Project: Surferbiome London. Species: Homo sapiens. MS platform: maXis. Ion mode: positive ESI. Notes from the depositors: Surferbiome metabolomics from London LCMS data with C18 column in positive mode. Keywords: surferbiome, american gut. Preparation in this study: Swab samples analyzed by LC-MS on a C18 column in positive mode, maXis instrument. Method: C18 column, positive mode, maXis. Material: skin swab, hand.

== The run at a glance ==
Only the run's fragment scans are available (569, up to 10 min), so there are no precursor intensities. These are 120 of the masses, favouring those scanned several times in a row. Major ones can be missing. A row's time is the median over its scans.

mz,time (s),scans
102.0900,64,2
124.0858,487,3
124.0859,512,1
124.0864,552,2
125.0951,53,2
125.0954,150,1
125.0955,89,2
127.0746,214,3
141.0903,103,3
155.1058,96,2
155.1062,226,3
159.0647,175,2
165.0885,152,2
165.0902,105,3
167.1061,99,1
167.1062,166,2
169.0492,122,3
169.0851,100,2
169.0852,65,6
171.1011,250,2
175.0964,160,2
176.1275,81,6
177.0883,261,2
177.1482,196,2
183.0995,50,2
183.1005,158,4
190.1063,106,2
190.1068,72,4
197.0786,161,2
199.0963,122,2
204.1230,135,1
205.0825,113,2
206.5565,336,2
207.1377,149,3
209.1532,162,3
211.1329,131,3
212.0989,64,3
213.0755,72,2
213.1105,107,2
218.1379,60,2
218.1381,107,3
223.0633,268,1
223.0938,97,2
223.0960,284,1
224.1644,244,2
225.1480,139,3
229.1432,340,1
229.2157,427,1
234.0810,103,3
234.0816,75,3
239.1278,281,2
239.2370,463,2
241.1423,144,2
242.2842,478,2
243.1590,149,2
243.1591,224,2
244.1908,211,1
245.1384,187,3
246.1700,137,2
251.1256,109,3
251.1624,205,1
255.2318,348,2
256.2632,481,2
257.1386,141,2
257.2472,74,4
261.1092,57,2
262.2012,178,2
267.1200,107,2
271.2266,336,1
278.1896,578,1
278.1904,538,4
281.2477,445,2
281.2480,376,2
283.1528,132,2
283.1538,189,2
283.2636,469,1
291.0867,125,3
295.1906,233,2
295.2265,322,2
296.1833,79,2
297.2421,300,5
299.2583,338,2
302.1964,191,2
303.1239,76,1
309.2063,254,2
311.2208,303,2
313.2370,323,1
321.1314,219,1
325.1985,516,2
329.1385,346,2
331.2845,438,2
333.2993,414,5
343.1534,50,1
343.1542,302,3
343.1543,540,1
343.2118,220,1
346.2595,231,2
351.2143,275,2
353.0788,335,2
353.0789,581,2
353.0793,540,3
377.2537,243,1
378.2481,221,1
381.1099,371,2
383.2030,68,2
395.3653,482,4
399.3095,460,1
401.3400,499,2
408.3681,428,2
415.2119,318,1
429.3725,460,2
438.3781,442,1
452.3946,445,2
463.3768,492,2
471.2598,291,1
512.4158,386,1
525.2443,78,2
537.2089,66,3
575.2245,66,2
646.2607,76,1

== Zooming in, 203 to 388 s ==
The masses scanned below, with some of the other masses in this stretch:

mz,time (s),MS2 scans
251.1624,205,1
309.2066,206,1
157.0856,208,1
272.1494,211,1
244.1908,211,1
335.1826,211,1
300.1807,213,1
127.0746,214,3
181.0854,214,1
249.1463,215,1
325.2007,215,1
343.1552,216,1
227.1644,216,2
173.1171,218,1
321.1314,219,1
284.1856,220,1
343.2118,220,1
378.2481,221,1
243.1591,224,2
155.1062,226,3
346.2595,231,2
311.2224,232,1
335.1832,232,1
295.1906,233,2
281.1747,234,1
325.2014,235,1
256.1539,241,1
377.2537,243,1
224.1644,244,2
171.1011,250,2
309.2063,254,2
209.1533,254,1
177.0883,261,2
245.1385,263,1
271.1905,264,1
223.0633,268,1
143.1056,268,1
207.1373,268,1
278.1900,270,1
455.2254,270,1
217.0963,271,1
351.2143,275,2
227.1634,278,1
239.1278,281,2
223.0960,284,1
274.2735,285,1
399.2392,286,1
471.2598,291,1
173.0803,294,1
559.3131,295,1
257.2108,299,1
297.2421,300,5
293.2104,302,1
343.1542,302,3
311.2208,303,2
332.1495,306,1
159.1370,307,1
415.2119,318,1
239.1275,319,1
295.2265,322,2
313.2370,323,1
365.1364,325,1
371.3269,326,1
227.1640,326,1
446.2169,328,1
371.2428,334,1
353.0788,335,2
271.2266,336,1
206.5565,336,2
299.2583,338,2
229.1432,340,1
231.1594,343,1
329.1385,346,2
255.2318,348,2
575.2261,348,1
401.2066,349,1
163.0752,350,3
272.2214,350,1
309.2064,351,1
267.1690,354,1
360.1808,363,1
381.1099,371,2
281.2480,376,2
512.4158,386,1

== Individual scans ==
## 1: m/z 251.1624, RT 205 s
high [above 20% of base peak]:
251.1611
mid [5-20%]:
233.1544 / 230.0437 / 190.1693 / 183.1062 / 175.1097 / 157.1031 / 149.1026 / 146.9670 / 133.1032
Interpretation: Tentative composition C13H24NaO3+. This scan alone may not settle the call.

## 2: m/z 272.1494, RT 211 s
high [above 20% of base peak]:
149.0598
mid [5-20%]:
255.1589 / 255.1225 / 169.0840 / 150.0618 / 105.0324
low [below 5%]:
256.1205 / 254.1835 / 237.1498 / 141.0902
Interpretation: Tentative composition C13H22NO5+. This scan alone may not settle the call.
Peaks: 255.1225 C13H19O5+ loss of NH3; 149.0598 C9H9O2+; 141.0902 C8H13O2+; 105.0324 C7H5O+

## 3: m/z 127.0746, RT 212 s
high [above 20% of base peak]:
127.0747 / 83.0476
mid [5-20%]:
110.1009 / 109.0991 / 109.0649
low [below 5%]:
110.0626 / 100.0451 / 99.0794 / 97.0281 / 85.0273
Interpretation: Tentative composition C7H11O2+. This scan alone may not settle the call.

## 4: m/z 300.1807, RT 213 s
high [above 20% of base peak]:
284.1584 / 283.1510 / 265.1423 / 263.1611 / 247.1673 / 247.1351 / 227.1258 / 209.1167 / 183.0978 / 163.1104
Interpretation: Composition C15H26NO5+; not identified further.

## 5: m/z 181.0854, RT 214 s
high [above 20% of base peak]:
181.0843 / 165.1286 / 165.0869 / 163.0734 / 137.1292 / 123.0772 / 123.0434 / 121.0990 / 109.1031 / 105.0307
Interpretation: Tentative composition C10H13O3+. Much of the strong signal is not assigned to this ion.

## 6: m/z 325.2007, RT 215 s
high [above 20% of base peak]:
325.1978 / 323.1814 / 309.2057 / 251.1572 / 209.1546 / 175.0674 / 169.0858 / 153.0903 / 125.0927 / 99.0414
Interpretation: Tentative composition C18H29O5+. This scan alone may not settle the call.

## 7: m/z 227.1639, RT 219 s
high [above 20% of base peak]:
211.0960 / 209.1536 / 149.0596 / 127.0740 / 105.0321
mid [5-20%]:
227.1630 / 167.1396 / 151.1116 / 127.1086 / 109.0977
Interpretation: Ion C13H23O3+, likely [M+H]+ of C13H22O3; structure open. Much of the strong signal is not assigned to this ion.

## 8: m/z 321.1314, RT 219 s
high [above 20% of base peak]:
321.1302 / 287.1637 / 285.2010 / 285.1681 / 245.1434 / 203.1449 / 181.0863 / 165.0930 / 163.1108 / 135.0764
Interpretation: Tentative composition C15H22NaO6+. This scan alone may not settle the call. Much of the strong signal is not assigned to this ion.

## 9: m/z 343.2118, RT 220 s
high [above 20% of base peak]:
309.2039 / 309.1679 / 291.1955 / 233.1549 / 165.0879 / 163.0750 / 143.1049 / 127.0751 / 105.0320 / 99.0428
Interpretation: Small ions: 127.0751 C7H11O2+. Formula: undetermined. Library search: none.

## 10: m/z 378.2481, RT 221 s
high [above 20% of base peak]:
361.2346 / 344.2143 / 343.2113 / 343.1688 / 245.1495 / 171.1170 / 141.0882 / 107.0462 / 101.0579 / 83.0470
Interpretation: Small ions: 171.1170 C13H15+. Formula: undetermined. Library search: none.

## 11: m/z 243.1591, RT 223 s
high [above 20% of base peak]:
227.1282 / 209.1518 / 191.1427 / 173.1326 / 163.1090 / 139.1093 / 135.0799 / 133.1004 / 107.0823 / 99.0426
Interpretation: Tentative composition C13H23O4+.

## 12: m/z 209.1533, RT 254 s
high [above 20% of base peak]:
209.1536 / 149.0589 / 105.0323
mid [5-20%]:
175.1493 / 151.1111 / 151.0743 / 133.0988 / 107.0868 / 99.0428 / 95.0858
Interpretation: Tentative composition C13H21O2+.

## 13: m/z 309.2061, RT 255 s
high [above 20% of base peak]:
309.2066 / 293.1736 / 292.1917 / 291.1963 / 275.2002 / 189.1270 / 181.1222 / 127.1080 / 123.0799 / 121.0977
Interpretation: Tentative composition C18H29O4+.

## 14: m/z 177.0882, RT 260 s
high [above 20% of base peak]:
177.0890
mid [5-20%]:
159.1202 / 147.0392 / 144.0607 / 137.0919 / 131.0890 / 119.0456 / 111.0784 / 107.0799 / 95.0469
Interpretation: Tentative composition C9H14NaO2+. This ion alone may not settle the call.

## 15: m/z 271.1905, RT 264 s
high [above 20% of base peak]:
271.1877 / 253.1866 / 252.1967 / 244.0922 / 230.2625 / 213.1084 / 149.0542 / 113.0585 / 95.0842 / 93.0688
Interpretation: Tentative composition C15H27O4+. Much of the strong signal is not assigned to this ion.

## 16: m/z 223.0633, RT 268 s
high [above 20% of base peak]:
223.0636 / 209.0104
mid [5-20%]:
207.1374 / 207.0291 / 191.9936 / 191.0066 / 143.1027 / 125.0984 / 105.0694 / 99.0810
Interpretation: Small ions: 105.0694 C8H9+, 99.0810 C6H11O+. Formula: undetermined. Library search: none.

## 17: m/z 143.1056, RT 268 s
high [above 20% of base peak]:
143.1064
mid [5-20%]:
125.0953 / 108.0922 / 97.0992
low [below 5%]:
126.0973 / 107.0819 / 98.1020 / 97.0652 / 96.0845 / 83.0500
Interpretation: Neutral losses: H2O to 125.0953, CH2O2 to 97.0992. Small ions: 97.0652 C6H9O+. Formula: undetermined. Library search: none.

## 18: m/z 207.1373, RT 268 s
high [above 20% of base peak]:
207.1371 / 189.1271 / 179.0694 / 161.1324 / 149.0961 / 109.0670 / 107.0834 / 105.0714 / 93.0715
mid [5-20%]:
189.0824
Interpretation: Tentative composition C13H19O2+. Much of the strong signal is not assigned to this ion.

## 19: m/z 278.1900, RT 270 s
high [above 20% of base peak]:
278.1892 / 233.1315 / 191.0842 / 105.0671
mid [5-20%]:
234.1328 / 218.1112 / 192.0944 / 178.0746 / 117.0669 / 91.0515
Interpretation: Composition C20H24N+; not identified further.

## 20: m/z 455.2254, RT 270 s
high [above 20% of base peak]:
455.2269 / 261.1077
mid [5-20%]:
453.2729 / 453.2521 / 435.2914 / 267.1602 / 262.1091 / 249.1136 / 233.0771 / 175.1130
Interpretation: Formula: undetermined. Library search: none.

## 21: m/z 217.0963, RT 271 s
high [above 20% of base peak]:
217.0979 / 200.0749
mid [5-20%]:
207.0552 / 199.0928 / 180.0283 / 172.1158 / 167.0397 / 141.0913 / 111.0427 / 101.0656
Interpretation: Small ions: 141.0913 C8H13O2+. Formula: undetermined. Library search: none.

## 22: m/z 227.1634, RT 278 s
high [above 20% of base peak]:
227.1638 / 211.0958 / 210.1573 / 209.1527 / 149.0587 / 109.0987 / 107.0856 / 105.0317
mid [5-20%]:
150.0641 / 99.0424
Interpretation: Tentative composition C13H23O3+. This scan alone may not settle the call. Much of the strong signal is not assigned to this ion.

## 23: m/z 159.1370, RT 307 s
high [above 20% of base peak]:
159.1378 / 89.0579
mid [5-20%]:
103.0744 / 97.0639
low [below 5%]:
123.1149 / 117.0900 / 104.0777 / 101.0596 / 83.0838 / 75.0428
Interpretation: Tentative composition C9H19O2+. This scan alone may not settle the call.

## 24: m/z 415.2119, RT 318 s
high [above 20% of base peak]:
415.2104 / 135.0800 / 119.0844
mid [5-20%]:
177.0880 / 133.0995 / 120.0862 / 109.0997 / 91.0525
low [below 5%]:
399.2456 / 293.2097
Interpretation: Ion C24H31O6+, likely [M+H]+ of C24H30O6; structure open.
Peaks: 415.2104 precursor; 135.0800 C9H11O+; 119.0844 C9H11+

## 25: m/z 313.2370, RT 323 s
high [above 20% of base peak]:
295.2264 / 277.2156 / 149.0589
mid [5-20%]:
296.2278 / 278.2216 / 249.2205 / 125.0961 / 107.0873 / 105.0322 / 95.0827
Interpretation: Ion C18H33O4+, likely [M+H]+ of C18H32O4; structure open.
Peaks: 295.2264 C18H31O3+ loss of H2O; 278.2216 C18H30O2+•; 277.2156 C18H29O2+ loss of 2 H2O; 249.2205 C17H29O+ loss of CH2O2 + H2O; 149.0589 C9H9O2+; 125.0961 C8H13O+; 105.0322 C7H5O+

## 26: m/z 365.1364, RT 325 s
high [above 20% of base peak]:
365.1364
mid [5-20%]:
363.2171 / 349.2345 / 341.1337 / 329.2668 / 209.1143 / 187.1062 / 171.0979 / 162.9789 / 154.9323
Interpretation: Tentative composition C20H22NaO5+. This scan alone may not settle the call.

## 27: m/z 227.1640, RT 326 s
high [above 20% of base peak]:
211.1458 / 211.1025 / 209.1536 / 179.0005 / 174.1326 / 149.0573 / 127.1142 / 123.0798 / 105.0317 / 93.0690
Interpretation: Tentative composition C13H23O3+. Much of the strong signal is not assigned to this ion.

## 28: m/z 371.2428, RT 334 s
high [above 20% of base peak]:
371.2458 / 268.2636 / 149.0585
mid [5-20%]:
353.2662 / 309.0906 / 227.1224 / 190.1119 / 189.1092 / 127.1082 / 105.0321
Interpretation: Tentative composition C20H35O6+. This scan alone may not settle the call.
Peaks: 149.0585 C9H9O2+; 105.0321 C7H5O+

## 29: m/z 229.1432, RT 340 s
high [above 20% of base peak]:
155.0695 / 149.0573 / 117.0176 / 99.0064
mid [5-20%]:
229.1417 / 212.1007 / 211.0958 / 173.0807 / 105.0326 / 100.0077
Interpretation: [M+H]+ of C12H20O4; best candidate, uncertain: Dibutyl maleate, CCCCOC(=O)C=CC(=O)OCCCC.
Ranked candidates for C12H20O4 [M+H]+: Dibutyl maleate, CCCCOC(=O)C=CC(=O)OCCCC, p=69%; bis(2-methylpropyl) (E)-but-2-enedioate, CC(C)COC(=O)C=CC(=O)OCC(C)C, p=3%; something else, p=28%
Peaks: 229.1417 precursor; 173.0807 C8H13O4+ loss of C4H8; 155.0695 C8H11O3+ loss of C4H10O; 117.0176 C4H5O4+; 105.0326 C7H5O+; 99.0064 C4H3O3+

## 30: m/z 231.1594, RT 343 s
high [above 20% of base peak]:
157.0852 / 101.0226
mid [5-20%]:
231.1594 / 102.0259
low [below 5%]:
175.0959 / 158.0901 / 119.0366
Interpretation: Likely Dibutyl succinate, CCCCOC(=O)CCC(=O)OCCCC (C12H22O4, [M+H]+). Class: Fatty Acyls.
Ranked candidates for C12H22O4 [M+H]+: Dibutyl succinate, CCCCOC(=O)CCC(=O)OCCCC, p=82%; something else, p=18%
Peaks: 231.1594 precursor; 157.0852 C8H13O3+ loss of C4H10O; 101.0226 C4H5O3+

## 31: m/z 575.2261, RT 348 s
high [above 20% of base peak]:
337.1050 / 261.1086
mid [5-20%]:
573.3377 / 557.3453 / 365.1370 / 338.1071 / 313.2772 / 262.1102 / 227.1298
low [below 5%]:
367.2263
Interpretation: Tentative composition C31H36NaO9+.
Peaks: 367.2263 C24H31O3+; 365.1370 C22H21O5+; 261.1086 C13H18NaO4+

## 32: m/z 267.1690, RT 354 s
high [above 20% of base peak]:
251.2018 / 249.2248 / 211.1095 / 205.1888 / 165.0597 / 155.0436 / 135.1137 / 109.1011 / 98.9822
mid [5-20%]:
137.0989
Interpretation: Small ions: 109.1011 C8H13+. Formula: undetermined. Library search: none.

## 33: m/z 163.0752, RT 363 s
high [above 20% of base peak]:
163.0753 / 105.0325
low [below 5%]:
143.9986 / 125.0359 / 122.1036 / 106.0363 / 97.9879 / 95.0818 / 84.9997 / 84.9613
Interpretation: Tentative composition C10H11O2+.
Ranked candidates for C10H10O2 [M+H]+: 1-hexa-1,3,5-triynoxybutan-2-ol, C#CC#CC#COCC(O)CC, p=30%; 1-(7-methoxycyclohepta-1,3,4,6-tetraen-1-yl)ethanone, COC1=CC=C=CC=C1C(C)=O, p=11%; Benzoylacetone, CC(=O)CC(=O)c1ccccc1, p=8%; Allyl benzoate, C=CCOC(=O)c1ccccc1, p=5%; something else, p=46%
Peaks: 163.0753 precursor; 105.0325 C7H5O+ loss of C3H6O

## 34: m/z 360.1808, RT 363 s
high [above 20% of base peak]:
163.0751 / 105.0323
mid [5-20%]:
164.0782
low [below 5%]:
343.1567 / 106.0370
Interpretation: Tentative composition C20H26NO5+. This scan alone may not settle the call.
Peaks: 163.0751 C10H11O2+; 105.0323 C7H5O+

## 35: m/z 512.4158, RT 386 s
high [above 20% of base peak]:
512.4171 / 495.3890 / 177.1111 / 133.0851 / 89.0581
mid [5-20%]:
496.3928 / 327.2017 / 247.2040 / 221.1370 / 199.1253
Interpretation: Ion C26H58NO8+, likely [M+NH4]+ of C26H54O8; structure open.
Ranked candidates for C26H54O8 [M+NH4]+: Dodecylheptaglycol, CCCCCCCCCCCCOCCOCCOCCOCCOCCOCCOCCO, p=38%; something else, p=62%
Peaks: 512.4171 precursor; 495.3890 C26H55O8+ loss of NH3; 327.2017 C14H31O8+; 247.2040 C17H27O+; 221.1370 C10H21O5+; 177.1111 C8H17O4+; 133.0851 C6H13O3+

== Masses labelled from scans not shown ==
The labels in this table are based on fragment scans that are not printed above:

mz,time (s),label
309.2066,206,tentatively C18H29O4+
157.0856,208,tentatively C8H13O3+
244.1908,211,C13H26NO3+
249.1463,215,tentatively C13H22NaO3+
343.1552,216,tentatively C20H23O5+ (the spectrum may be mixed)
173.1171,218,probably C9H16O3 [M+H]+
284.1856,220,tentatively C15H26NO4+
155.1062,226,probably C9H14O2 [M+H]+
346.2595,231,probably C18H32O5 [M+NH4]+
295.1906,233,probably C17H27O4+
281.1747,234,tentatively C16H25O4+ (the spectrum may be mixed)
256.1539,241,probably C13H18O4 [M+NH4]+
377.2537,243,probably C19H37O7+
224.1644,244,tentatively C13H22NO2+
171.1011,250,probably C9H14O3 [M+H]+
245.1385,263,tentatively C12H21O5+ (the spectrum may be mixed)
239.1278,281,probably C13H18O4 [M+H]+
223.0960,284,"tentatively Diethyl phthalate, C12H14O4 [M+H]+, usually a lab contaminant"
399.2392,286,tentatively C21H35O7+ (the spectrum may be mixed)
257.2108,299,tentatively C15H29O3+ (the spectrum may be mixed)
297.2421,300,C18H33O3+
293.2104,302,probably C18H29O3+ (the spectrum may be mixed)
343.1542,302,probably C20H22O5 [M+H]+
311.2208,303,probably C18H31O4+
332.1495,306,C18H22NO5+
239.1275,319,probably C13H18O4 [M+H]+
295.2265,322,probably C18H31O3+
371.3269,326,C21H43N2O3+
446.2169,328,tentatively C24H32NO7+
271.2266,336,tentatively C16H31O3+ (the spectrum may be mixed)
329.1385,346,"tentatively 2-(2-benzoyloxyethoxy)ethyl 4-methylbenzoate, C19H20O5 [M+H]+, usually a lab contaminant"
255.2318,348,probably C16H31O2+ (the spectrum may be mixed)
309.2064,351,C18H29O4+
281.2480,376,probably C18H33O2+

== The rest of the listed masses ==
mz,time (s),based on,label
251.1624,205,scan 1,tentatively C13H24NaO3+
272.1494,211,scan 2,tentatively C13H22NO5+
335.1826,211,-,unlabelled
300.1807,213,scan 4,probably C15H26NO5+
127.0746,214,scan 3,tentatively C7H11O2+
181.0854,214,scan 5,tentatively C10H13O3+ (the spectrum may be mixed)
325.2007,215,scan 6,tentatively C18H29O5+
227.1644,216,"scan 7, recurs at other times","probably C13H22O3 [M+H]+ (the spectrum may be mixed) (perhaps background, or a peak's tail)"
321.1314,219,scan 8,tentatively C15H22NaO6+ (the spectrum may be mixed)
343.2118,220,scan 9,unlabelled
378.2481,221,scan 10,unlabelled
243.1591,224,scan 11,tentatively C13H23O4+
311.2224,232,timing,probably [M+H-H2O]+ of the molecule that gives 346.2595 (C18H32O5)
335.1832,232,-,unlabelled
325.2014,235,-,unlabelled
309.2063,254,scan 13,tentatively C18H29O4+
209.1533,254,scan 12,tentatively C13H21O2+
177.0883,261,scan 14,tentatively C9H14NaO2+
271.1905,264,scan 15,tentatively C15H27O4+ (the spectrum may be mixed)
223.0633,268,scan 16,unlabelled
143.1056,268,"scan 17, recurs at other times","unlabelled (perhaps background, or a peak's tail)"
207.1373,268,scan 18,tentatively C13H19O2+ (the spectrum may be mixed)
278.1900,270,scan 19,probably C20H24N+
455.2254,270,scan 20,unlabelled
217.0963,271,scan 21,unlabelled
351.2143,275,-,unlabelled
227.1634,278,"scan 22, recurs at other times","tentatively C13H23O3+ (the spectrum may be mixed) (perhaps background, or a peak's tail)"
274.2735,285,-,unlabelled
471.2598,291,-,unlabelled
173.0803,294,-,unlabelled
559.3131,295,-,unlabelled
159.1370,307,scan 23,tentatively C9H19O2+
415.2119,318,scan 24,probably C24H30O6 [M+H]+
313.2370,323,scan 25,probably C18H32O4 [M+H]+
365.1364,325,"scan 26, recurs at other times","tentatively C20H22NaO5+ (perhaps background, or a peak's tail)"
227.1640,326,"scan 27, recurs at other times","tentatively C13H23O3+ (the spectrum may be mixed) (perhaps background, or a peak's tail)"
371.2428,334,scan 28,tentatively C20H35O6+
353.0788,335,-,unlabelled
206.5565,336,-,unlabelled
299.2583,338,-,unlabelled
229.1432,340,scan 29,"tentatively Dibutyl maleate, C12H20O4 [M+H]+, usually a lab contaminant"
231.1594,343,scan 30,"likely Dibutyl succinate, C12H22O4 [M+H]+, usually a lab contaminant"
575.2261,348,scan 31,tentatively C31H36NaO9+
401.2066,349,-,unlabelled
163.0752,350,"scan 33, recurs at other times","tentatively C10H11O2+ (perhaps background, or a peak's tail)"
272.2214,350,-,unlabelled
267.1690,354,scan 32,unlabelled
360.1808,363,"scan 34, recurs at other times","tentatively C20H26NO5+ (perhaps background, or a peak's tail)"
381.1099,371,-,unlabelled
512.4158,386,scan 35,probably C26H54O8 [M+NH4]+

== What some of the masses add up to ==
- At 231 s, 2 masses probably come from one molecule, C18H32O5: 346.2595 [M+NH4]+ and 311.2224 [M+H-H2O]+.